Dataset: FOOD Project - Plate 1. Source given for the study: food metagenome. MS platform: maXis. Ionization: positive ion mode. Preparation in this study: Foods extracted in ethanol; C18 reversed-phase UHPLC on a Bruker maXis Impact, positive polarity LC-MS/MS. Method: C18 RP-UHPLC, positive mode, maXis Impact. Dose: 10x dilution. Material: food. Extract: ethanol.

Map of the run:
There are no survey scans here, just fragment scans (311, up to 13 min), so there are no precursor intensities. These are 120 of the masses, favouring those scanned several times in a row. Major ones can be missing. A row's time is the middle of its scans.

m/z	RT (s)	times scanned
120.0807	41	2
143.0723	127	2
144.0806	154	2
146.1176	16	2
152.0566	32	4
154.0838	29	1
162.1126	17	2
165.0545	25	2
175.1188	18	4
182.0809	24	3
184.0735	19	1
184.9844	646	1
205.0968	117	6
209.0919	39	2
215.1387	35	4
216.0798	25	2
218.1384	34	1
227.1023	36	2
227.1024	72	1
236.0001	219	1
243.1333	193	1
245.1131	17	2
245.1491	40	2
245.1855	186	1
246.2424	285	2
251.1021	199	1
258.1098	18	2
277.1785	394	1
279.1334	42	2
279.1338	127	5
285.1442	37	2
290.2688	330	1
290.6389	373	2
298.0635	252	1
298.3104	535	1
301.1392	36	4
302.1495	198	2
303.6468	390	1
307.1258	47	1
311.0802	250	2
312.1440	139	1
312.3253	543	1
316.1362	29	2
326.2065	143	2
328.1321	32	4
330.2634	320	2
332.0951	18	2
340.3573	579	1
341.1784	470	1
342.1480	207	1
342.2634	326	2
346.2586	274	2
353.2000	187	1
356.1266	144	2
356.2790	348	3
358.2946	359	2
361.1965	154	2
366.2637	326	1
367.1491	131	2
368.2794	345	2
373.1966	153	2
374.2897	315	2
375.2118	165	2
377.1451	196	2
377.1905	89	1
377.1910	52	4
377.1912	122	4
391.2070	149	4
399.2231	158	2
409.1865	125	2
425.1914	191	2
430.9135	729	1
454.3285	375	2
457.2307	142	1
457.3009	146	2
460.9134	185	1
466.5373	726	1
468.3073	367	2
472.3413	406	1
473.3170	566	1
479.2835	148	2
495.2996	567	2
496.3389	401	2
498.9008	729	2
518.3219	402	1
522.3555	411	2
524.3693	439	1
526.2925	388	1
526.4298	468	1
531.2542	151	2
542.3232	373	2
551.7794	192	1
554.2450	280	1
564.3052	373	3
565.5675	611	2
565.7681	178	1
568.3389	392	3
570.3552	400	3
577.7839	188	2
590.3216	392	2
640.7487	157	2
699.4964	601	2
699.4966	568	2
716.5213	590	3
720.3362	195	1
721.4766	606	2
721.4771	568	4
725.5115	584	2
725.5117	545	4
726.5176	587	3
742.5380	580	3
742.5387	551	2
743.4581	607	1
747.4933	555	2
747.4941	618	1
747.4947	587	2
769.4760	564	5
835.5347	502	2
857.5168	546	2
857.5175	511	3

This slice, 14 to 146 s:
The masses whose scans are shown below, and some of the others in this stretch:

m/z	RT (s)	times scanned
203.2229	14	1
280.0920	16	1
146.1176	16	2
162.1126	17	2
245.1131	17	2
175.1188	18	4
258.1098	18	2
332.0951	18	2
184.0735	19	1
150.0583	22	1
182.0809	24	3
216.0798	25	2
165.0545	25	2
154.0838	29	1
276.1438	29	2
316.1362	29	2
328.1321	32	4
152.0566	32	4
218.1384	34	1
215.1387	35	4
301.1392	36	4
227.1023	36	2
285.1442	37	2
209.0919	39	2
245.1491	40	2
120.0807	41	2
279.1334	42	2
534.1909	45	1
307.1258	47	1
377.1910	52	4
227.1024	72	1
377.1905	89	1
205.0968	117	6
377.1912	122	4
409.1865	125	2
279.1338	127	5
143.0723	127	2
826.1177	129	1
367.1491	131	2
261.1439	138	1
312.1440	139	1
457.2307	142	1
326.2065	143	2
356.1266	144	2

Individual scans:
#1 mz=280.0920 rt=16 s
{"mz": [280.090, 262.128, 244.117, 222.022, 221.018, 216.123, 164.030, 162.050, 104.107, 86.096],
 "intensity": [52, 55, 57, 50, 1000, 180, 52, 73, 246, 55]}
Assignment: Glycero-3-phosphocholine, C[N+](C)(C)CCOP(=O)([O-])OCC(O)CO; C8H20NO6P, [M+Na]+. No standard was run. Class: Glycerophospholipids.
Ranked candidates for C8H20NO6P [M+Na]+: Glycero-3-phosphocholine, C[N+](C)(C)CCOP(=O)([O-])OCC(O)CO, p=0.91 | none of these, p=0.09
Peaks: 280.090 C8H20NNaO6P+ precursor | 221.018 C5H11NaO6P+ (piece *CCOP(=O)([O-])OCC(O)CO) | 104.107 C5H14NO+ choline | 86.096 C5H12N+ (C3H8NaO6P lost)

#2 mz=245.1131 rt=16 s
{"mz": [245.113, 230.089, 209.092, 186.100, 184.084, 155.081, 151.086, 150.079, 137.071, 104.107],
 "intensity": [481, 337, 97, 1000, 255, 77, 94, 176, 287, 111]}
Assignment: [M+H]+ of C10H16N2O5, probably Palythine, COC1=C(NCC(=O)O)CC(O)(CO)CC1=N.
Ranked candidates for C10H16N2O5 [M+H]+: Palythine, COC1=C(NCC(=O)O)CC(O)(CO)CC1=N, p=0.81 | none of these, p=0.19
Peaks: 245.113 C10H17N2O5+ precursor | 230.089 C9H14N2O5+• | 209.092 C10H13N2O3+ (2 H2O lost) | 184.084 C8H12N2O3+• | 155.081 C7H11N2O2+ (C3H6O3 lost) | 151.086 C8H11N2O+ (C2H6O4 lost) | 150.079 C8H10N2O+• | 137.071 C7H9N2O+ (C3H8O4 lost) | 104.107 C5H14NO+ (C5H3NO4 lost)

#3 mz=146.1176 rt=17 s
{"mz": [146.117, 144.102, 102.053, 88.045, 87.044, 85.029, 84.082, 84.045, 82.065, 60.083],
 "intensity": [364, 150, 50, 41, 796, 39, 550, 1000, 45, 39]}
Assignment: The ion is C7H16NO2+.
Peaks: 146.117 C7H16NO2+ precursor | 87.044 C4H7O2+ (C3H9N lost) | 84.082 C5H10N+ (C2H6O2 lost) | 84.045 C4H6NO+ | 82.065 C5H8N+

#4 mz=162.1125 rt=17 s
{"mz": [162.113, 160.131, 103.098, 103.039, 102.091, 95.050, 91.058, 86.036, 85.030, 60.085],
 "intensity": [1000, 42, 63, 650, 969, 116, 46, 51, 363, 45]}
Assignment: The ion is C7H16NO3+.
Peaks: 162.113 C7H16NO3+ precursor | 103.039 C4H7O3+ (C3H9N lost) | 102.091 C5H12NO+ (C2H4O2 lost)

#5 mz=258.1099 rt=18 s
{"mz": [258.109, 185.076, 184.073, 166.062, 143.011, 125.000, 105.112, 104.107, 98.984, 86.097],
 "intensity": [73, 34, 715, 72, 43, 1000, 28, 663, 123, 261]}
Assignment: Elutes with scan 1, and the two masses fit one molecule, C8H20NO6P, as [M+Na]+ there and [M+H]+ here. C8H20NO6P, seen as [M+H]+. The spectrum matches Glycero-3-phosphocholine, C[N+](C)(C)CCOP(=O)([O-])OCC(O)CO (MSI level 2).
Peaks: 258.109 C8H21NO6P+ precursor | 184.073 C5H15NO4P+ phosphocholine head group | 166.062 C5H13NO3P+ (piece *P(=O)([O-])OCC[N+](C)(C)C) | 125.000 C2H6O4P+ (C6H15NO2 lost) | 104.107 C5H14NO+ choline | 98.984 H4O4P+ (C8H17NO2 lost) | 86.097 C5H12N+ (C3H9O6P lost)

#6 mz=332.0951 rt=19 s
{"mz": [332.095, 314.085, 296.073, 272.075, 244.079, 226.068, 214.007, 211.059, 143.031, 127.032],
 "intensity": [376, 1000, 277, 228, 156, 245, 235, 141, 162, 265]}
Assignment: The ion is C11H19NNaO9+.
Peaks: 332.095 C11H19NNaO9+ precursor | 314.085 C11H17NNaO8+ (H2O lost) | 244.079 C8H15NNaO6+ (C3H4O3 lost) | 226.068 C8H13NNaO5+ (C3H6O4 lost) | 143.031 C4H8NaO4+ (C7H11NO5 lost)

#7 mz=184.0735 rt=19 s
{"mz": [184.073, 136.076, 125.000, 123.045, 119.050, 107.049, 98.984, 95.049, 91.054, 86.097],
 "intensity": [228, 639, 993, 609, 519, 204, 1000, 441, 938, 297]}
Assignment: The ion is C5H15NO4P+.
Peaks: 184.073 C5H15NO4P+ precursor | 125.000 C2H6O4P+ (C3H9N lost) | 98.984 H4O4P+ (C5H11N lost) | 86.097 C5H12N+ (H3PO4 lost)

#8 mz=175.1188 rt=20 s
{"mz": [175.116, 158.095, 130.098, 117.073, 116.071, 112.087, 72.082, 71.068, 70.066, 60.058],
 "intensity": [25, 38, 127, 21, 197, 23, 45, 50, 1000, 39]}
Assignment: [M+H]+ of Arginine (C6H14N4O2); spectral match. N=C(N)NCCCC(N)C(=O)O.
Peaks: 130.098 C5H12N3O+ (CH3NO lost) | 116.071 C5H10NO2+ (piece *CCCC(N)C(=O)O) | 112.087 C5H10N3+ (CH5NO2 lost)

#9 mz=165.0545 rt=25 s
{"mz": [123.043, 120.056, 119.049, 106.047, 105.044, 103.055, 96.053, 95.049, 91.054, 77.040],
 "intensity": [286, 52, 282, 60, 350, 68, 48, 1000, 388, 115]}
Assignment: The ion is C9H9O3+.
Peaks: 123.043 C7H7O2+ (C2H2O lost) | 119.049 C8H7O+ (CH2O2 lost) | 95.049 C6H7O+ (C3H2O2 lost) | 91.054 C7H7+ (C2H2O3 lost)

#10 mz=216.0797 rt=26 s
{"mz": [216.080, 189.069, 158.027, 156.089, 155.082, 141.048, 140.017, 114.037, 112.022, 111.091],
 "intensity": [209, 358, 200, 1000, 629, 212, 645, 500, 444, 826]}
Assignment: Best ion formula, uncertain: C8H14N3O2S+. This spectrum alone may not be enough to confirm it.
Ranked candidates for C8H13N3O2S [M+H]+: Ovothiol B, CNC(Cc1c(S)ncn1C)C(=O)O, p=0.47 | none of these, p=0.53
Peaks: 216.080 C8H14N3O2S+ precursor | 189.069 C7H13N2O2S+ (HCN lost) | 158.027 C6H8NO2S+ (C2H6N2 lost) | 155.082 C7H11N2O2+ (CH3NS lost) | 141.048 C6H9N2S+ (C2H5NO2 lost) | 140.017 C6H6NOS+ (C2H8N2O lost) | 114.037 C5H8NS+ (C3H6N2O2 lost) | 112.022 C5H6NS+ (C3H8N2O2 lost) | 111.091 C6H11N2+ (C2H3NO2S lost)

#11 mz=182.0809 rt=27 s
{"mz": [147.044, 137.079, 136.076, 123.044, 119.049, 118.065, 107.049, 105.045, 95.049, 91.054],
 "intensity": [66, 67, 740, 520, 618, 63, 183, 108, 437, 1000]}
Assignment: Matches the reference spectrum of Tyrosine. Formula C9H11NO3, ion [M+H]+, structure NC(Cc1ccc(O)cc1)C(=O)O.
Peaks: 147.044 C9H7O2+ (H2O + NH3 lost) | 136.076 C8H10NO+ tyrosine immonium | 123.044 C7H7O2+ (C2H5NO lost) | 119.049 C8H7O+ (CH5NO2 lost) | 118.065 C8H8N+ (CH2O2 + H2O lost) | 107.049 C7H7O+ hydroxybenzyl | 95.049 C6H7O+ (piece *c1ccc(O)cc1) | 91.054 C7H7+ benzyl/tropylium

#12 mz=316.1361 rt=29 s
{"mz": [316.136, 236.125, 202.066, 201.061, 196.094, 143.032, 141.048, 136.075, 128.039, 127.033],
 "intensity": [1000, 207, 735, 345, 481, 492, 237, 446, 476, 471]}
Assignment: Best ion formula, uncertain: C12H23NNaO7+. A better scan would help confirm this.

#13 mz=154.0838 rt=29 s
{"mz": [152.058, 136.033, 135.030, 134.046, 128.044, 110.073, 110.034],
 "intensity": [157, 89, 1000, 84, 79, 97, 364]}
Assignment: The ion is C6H13NNaO2+. Another ion of the same compound would help confirm this. Some main peaks are unassigned, so the spectrum may be mixed.

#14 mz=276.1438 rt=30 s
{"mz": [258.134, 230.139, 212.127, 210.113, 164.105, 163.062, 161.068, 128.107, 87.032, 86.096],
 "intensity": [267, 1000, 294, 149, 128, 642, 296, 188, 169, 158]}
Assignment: The ion is C12H22NO6+. Class: Carboxylic acids and derivatives.
Ranked candidates for C12H23NO7 [M+H-H2O]+: CC(C)CC(NCC(=O)C(O)C(O)C(O)CO)C(=O)O, p=0.18 | CC(C)CC(NC(C=O)C(O)C(O)C(O)CO)C(=O)O, p=0.16 | none of these, p=0.66
Peaks: 258.134 C12H20NO5+ (H2O lost) | 230.139 C11H20NO4+ (CH2O2 lost) | 212.127 C11H18NO3+ (CH2O2 + H2O lost) | 210.113 C11H16NO3+ | 163.062 C9H9NO2+• | 128.107 C7H14NO+ (C5H8O5 lost) | 86.096 C5H12N+ (C7H10O6 lost)

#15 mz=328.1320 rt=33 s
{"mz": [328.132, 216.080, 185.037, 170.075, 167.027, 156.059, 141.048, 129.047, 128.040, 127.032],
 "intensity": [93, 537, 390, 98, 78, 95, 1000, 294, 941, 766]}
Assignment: Formula candidates: C14H22N3O4S+, score 0.52. Top candidate: [M+H]+ of C14H21N3O4S. Assuming C14H22N3O4S+: fragments: 216.080 C8H14N3O2S+, 185.037 C7H9N2O2S+, 170.075 C7H12N3S+, 167.027 C7H7N2OS+, 156.059 C6H10N3S+, 141.048 C6H9N2S+, 127.032 C5H7N2S+. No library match.

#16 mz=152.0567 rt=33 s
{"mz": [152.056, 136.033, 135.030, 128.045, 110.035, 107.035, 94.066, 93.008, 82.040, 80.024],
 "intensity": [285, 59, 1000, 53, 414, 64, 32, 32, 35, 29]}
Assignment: [M+H]+ of guanine (C5H5N5O); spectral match. Nc1nc(O)c2[nH]cnc2n1.
Peaks: 152.056 C5H6N5O+ precursor | 135.030 C5H3N4O+ (NH3 lost) | 110.035 C4H4N3O+ (CH2N2 lost)

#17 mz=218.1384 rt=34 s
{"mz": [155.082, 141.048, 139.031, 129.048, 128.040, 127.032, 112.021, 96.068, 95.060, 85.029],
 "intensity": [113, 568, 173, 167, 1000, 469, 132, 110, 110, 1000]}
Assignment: Best ion formula, uncertain: C10H20NO4+. Some main peaks are unassigned, so the spectrum may be mixed.

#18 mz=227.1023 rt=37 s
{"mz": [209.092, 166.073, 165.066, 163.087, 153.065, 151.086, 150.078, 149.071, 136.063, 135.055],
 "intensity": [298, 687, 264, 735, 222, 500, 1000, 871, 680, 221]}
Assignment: The ion is C10H15N2O4+.
Peaks: 209.092 C10H13N2O3+ (H2O lost) | 166.073 C8H10N2O2+• | 165.066 C8H9N2O2+ (C2H6O2 lost) | 163.087 C9H11N2O+ (CH2O2 + H2O lost) | 153.065 C7H9N2O2+ (C3H6O2 lost) | 151.086 C8H11N2O+ (C2H4O3 lost) | 150.078 C8H10N2O+• | 149.071 C8H9N2O+ (C2H6O3 lost) | 136.063 C7H8N2O+• | 135.055 C7H7N2O+ (C3H8O3 lost)

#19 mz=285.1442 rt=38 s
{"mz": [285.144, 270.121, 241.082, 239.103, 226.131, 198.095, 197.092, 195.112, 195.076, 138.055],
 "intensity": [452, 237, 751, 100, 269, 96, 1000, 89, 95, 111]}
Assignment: Level 3: C13H20N2O5 | [M+H]+ | Palythene or isomer | CC=CNC1=C(OC)C(=NCC(=O)O)CC(O)(CO)C1 Alternative with the same formula: CCC=NC1=C(OC)C(=NCC(=O)O)CC(O)(CO)C1.
Peaks: 285.144 C13H21N2O5+ precursor | 270.121 C12H18N2O5+• | 241.082 C10H13N2O5+ (C3H8 lost) | 239.103 C11H15N2O4+ (C2H6O lost) | 226.131 C11H18N2O3+• | 197.092 C9H13N2O3+ (C4H8O2 lost) | 195.112 C10H15N2O2+ (C3H6O3 lost) | 138.055 C7H8NO2+ (C6H13NO3 lost)

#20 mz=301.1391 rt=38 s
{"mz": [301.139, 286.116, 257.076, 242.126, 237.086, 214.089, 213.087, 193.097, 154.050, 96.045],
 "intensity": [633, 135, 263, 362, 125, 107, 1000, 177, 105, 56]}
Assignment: Ion C13H21N2O6+, likely [M+H]+ of C13H20N2O6; structure open.
Peaks: 301.139 C13H21N2O6+ precursor | 286.116 C12H18N2O6+• | 257.076 C10H13N2O6+ (C3H8 lost) | 242.126 C11H18N2O4+• | 237.086 C11H13N2O4+ | 213.087 C9H13N2O4+ (C4H8O2 lost) | 193.097 C10H13N2O2+ (C3H8O4 lost) | 154.050 C7H8NO3+ (C6H13NO3 lost) | 96.045 C5H6NO+

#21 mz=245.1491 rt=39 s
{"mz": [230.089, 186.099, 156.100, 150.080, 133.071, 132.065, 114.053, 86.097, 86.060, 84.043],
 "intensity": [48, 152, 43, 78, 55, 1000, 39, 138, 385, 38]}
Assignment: [M+H]+ of C11H20N2O4; a weak lead is hexanoylglutamine, CCCCCC(=O)NC(CCC(N)=O)C(=O)O or something close to it. This spectrum alone may not be enough to confirm it.
Ranked candidates for C11H20N2O4 [M+H]+: hexanoylglutamine, CCCCCC(=O)NC(CCC(N)=O)C(=O)O, p=0.23 | none of these, p=0.77
Peaks: 132.065 C5H10NO3+ (C6H11NO lost) | 86.097 C5H12N+ (C6H9NO4 lost) | 86.060 C4H8NO+ (C7H13NO3 lost)

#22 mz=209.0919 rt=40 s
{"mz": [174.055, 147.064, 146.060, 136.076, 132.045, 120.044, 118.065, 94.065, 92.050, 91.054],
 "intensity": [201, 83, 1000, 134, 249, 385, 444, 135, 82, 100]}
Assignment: [M+H]+ of Kynurenine (C10H12N2O3); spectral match. Nc1ccccc1C(=O)CC(N)C(=O)O.
Peaks: 174.055 C10H8NO2+ (H2O + NH3 lost) | 146.060 C9H8NO+ (CH5NO2 lost) | 136.076 C8H10NO+ (piece *CC(=O)c1ccccc1N) | 132.045 C8H6NO+ (C2H7NO2 lost) | 120.044 C7H6NO+ (piece *C(=O)c1ccccc1N) | 118.065 C8H8N+ (C2H5NO3 lost) | 94.065 C6H8N+ (piece *c1ccccc1N) | 92.050 C6H6N+ (piece *c1ccccc1N) | 91.054 C7H7+ (C3H6N2O3 lost)

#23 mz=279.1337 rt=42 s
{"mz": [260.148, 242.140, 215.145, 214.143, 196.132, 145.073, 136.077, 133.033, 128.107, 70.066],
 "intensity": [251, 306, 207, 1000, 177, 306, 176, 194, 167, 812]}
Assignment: The ion is C14H19N2O4+. A better scan would help confirm this.

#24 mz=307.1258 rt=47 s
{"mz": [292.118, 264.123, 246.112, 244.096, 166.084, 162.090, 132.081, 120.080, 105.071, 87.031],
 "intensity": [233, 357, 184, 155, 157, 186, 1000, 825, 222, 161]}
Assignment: Small ions: 132.081 C9H10N+, 120.080 C8H10N+. Formula: undetermined. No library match.

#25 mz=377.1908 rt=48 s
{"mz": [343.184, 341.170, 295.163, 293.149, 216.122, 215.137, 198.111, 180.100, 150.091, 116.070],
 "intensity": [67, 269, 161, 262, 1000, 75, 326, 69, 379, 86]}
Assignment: Ion C16H29N2O8+, likely [M+H]+ of C16H28N2O8; structure open.
Ranked candidates for C16H28N2O8 [M+H]+: CC(C)C(NCC(=O)C(O)C(O)C(O)CO)C(=O)N1CCCC1C(=O)O (in silico), p=0.14 | none of these, p=0.86
Peaks: 341.170 C16H25N2O6+ (2 H2O lost) | 293.149 C15H21N2O4+ | 216.122 C10H18NO4+ (C6H11NO4 lost) | 198.111 C10H16NO3+ (C6H13NO5 lost) | 150.091 C9H12NO+ | 116.070 C5H10NO2+

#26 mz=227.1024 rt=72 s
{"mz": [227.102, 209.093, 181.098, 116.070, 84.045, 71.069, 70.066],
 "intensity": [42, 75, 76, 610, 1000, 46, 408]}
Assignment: Best ion formula, uncertain: C10H15N2O4+. This spectrum alone may not be enough to confirm it.
Ranked candidates: PyroGlu-Pro, O=C1CCC(C(=O)N2CCCC2C(=O)O)N1 as [M+H]+, p=0.37 | Glu-Pro, NC(CCC(=O)O)C(=O)N1CCCC1C(=O)O as [M+H-H2O]+, p=0.04 | none of these, p=0.59
Peaks: 227.102 C10H15N2O4+ precursor | 116.070 C5H10NO2+ (C5H5NO2 lost) | 84.045 C4H6NO+ (C6H9NO3 lost) | 70.066 C4H8N+ (C6H7NO4 lost)

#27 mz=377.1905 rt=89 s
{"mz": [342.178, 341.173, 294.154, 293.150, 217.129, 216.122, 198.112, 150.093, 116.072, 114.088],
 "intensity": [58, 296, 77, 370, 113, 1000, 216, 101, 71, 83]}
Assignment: Ion C16H29N2O8+, likely [M+H]+ of C16H28N2O8; structure open.
Ranked candidates for C16H28N2O8 [M+H]+: CC(C)C(NCC(=O)C(O)C(O)C(O)CO)C(=O)N1CCCC1C(=O)O (in silico), p=0.14 | none of these, p=0.86
Peaks: 216.122 C10H18NO4+ (C6H11NO4 lost) | 198.112 C10H16NO3+ (C6H13NO5 lost)

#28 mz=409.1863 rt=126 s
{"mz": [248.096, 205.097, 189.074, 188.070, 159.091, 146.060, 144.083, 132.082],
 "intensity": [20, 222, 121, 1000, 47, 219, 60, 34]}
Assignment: The ion is C22H25N4O4+.
Peaks: 205.097 C11H13N2O2+ | 188.070 C11H10NO2+ | 159.091 C10H11N2+ | 146.060 C9H8NO+

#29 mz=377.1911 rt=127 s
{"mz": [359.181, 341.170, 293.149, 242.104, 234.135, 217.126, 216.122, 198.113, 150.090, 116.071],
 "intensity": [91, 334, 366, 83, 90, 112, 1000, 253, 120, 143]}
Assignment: Ion C16H29N2O8+, likely [M+H]+ of C16H28N2O8; structure open. Class: Carboxylic acids and derivatives.
Ranked candidates for C16H28N2O8 [M+H]+: CC(C)C(NCC(=O)C(O)C(O)C(O)CO)C(=O)N1CCCC1C(=O)O (in silico), p=0.14 | none of these, p=0.86
Peaks: 359.181 C16H27N2O7+ (H2O lost) | 341.170 C16H25N2O6+ (2 H2O lost) | 293.149 C15H21N2O4+ | 216.122 C10H18NO4+ (C6H11NO4 lost) | 198.113 C10H16NO3+ (C6H13NO5 lost) | 150.090 C9H12NO+ | 116.071 C5H10NO2+

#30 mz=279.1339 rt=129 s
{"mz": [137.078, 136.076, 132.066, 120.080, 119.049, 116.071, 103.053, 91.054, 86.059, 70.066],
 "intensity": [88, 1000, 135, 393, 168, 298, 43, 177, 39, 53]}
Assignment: Level 3: C14H18N2O4 | [M+H]+ | tyrosyl-proline or isomer | c1(CC(N)C(=O)N2CCCC2C(=O)O)ccc(O)cc1.
Peaks: 136.076 C8H10NO+ (C6H9NO3 lost) | 132.066 C5H10NO3+ (C9H9NO lost) | 120.080 C8H10N+ (C6H9NO4 lost) | 119.049 C8H7O+ (C6H12N2O3 lost) | 116.071 C5H10NO2+ (C9H9NO2 lost) | 91.054 C7H7+ (C7H12N2O4 lost)

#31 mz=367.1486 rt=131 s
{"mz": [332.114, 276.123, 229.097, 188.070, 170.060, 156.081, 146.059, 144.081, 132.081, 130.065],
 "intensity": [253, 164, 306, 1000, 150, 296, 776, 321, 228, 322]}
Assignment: Level 3: C17H22N2O7 | [M+H]+ | 1-beta-D-Glucopyranosyl-L-tryptophan or isomer | NC(Cc1cn(C2OC(CO)C(O)C(O)C2O)c2ccccc12)C(=O)O.
Peaks: 332.114 C17H18NO6+ (H2O + NH3 lost) | 276.123 C15H18NO4+ (C2H5NO3 lost) | 229.097 C13H13N2O2+ (C4H10O5 lost) | 188.070 C11H10NO2+ (C6H13NO5 lost) | 170.060 C11H8NO+ (C6H15NO6 lost) | 156.081 C11H10N+ | 146.059 C9H8NO+ | 144.081 C10H10N+ | 132.081 C9H10N+ | 130.065 C9H8N+

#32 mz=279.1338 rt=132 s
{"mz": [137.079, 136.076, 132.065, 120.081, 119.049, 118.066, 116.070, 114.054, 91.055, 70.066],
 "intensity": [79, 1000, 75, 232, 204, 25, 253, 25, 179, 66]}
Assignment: Tentative: tyrosyl-proline (C14H18N2O4, [M+H]+), NC(Cc1ccc(O)cc1)C(=O)N1CCCC1C(=O)O, or a close isomer.
Peaks: 136.076 C8H10NO+ (C6H9NO3 lost) | 132.065 C5H10NO3+ (C9H9NO lost) | 120.081 C8H10N+ (C6H9NO4 lost) | 119.049 C8H7O+ (C6H12N2O3 lost) | 116.070 C5H10NO2+ (C9H9NO2 lost) | 114.054 C5H8NO2+ (C9H11NO2 lost) | 91.055 C7H7+ (C7H12N2O4 lost)

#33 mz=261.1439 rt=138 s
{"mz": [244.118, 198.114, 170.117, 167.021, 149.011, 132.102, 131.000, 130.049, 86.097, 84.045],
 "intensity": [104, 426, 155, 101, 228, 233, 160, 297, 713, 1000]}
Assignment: Best ion formula, uncertain: C11H21N2O5+. This spectrum alone may not be enough to confirm it.

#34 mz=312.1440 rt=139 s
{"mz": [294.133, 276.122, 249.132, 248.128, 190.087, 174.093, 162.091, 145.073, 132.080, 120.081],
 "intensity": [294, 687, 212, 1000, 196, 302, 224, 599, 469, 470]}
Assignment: Ion C15H22NO6+, likely [M+H]+ of C15H21NO6; structure open.
Ranked candidates for C15H21NO6 [M+H]+: CC1OC(O)(CNC(Cc2ccccc2)C(=O)O)C(O)C1O (in silico), p=0.13 | none of these, p=0.87
Peaks: 294.133 C15H20NO5+ (H2O lost) | 276.122 C15H18NO4+ (2 H2O lost) | 248.128 C14H18NO3+ (CH2O2 + H2O lost) | 162.091 C10H12NO+ (C5H10O5 lost) | 132.080 C9H10N+ (C6H12O6 lost) | 120.081 C8H10N+ (C7H12O6 lost)

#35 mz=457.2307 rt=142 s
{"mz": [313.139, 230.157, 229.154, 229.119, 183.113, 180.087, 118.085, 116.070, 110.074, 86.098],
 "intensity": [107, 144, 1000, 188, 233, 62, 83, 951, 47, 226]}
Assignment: Best ion formula, uncertain: C20H33N4O8+.
Peaks: 313.139 C14H21N2O6+ (C6H12N2O2 lost) | 229.154 C11H21N2O3+ | 183.113 C9H15N2O2+ | 180.087 C6H14NO5+ | 116.070 C5H10NO2+

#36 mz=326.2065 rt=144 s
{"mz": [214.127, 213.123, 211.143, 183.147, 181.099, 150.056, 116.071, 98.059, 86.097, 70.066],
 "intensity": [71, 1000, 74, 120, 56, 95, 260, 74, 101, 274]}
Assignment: [M+H]+ of C16H27N3O4; a weak lead is Ile-Pro-Pro, CCC(C)C(N)C(=O)N1CCCC1C(=O)N1CCCC1C(=O)O or something close to it.
Ranked candidates for C16H27N3O4 [M+H]+: Ile-Pro-Pro, CCC(C)C(N)C(=O)N1CCCC1C(=O)N1CCCC1C(=O)O, p=0.18 | Leu-Pro-Pro, CC(C)CC(N)C(=O)N1CCCC1C(=O)N1CCCC1C(=O)O, p=0.18 | none of these, p=0.64
Peaks: 213.123 C10H17N2O3+ (C6H11NO lost) | 150.056 C8H8NO2+ (C8H20N2O2 lost) | 116.071 C5H10NO2+ | 98.059 C5H8NO+ | 70.066 C4H8N+

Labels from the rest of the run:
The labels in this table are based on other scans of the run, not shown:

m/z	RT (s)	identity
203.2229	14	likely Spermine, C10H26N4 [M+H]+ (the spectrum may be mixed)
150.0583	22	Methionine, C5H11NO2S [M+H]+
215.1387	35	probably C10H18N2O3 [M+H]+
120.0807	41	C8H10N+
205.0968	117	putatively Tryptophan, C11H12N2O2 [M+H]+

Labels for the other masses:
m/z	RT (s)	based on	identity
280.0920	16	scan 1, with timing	probably [M+Na]+ of the molecule that gives 258.1098 (putatively Glycero-3-phosphocholine)
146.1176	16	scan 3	C7H16NO2+
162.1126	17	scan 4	C7H16NO3+
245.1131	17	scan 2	likely Palythine, C10H16N2O5 [M+H]+
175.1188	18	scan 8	putatively Arginine, C6H14N4O2 [M+H]+
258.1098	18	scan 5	putatively Glycero-3-phosphocholine, C8H20NO6P [M+H]+
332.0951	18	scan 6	C11H19NNaO9+
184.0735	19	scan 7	C5H15NO4P+
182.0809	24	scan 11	putatively Tyrosine, C9H11NO3 [M+H]+
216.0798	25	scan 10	tentatively C8H14N3O2S+
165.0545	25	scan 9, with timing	probably [M+H-NH3]+ of the molecule that gives 182.0809 (putatively Tyrosine)
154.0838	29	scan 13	probably C6H13NNaO2+ (the spectrum may be mixed)
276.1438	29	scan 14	C12H22NO6+
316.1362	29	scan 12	tentatively C12H23NNaO7+
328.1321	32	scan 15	not assigned
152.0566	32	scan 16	putatively guanine, C5H5N5O [M+H]+
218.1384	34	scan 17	tentatively C10H20NO4+ (the spectrum may be mixed)
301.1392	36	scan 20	probably C13H20N2O6 [M+H]+
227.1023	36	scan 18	C10H15N2O4+
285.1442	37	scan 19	tentatively Palythene or an isomer, C13H20N2O5 [M+H]+
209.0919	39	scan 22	putatively Kynurenine, C10H12N2O3 [M+H]+
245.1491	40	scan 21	tentatively hexanoylglutamine or an isomer, C11H20N2O4 [M+H]+
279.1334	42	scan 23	probably C14H19N2O4+
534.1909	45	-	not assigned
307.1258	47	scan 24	not assigned
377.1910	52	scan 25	probably C16H28N2O8 [M+H]+
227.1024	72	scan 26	tentatively C10H15N2O4+
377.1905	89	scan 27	probably C16H28N2O8 [M+H]+
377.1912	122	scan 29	probably C16H28N2O8 [M+H]+
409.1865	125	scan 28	C22H25N4O4+
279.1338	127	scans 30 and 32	tentatively tyrosyl-proline or an isomer, C14H18N2O4 [M+H]+
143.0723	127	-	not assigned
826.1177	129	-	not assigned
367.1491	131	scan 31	tentatively 1-beta-D-Glucopyranosyl-L-tryptophan or an isomer, C17H22N2O7 [M+H]+
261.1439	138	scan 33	tentatively C11H21N2O5+
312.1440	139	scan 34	probably C15H21NO6 [M+H]+
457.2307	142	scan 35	tentatively C20H33N4O8+
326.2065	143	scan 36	tentatively Ile-Pro-Pro or an isomer, C16H27N3O4 [M+H]+
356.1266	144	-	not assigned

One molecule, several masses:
- At 18 s, 2 masses probably come from one molecule, putatively Glycero-3-phosphocholine (C8H20NO6P): 258.1098 [M+H]+ and 280.0920 [M+Na]+.
- At 24 s, 2 masses probably come from one molecule, putatively Tyrosine (C9H11NO3): 182.0809 [M+H]+ and 165.0545 [M+H-NH3]+.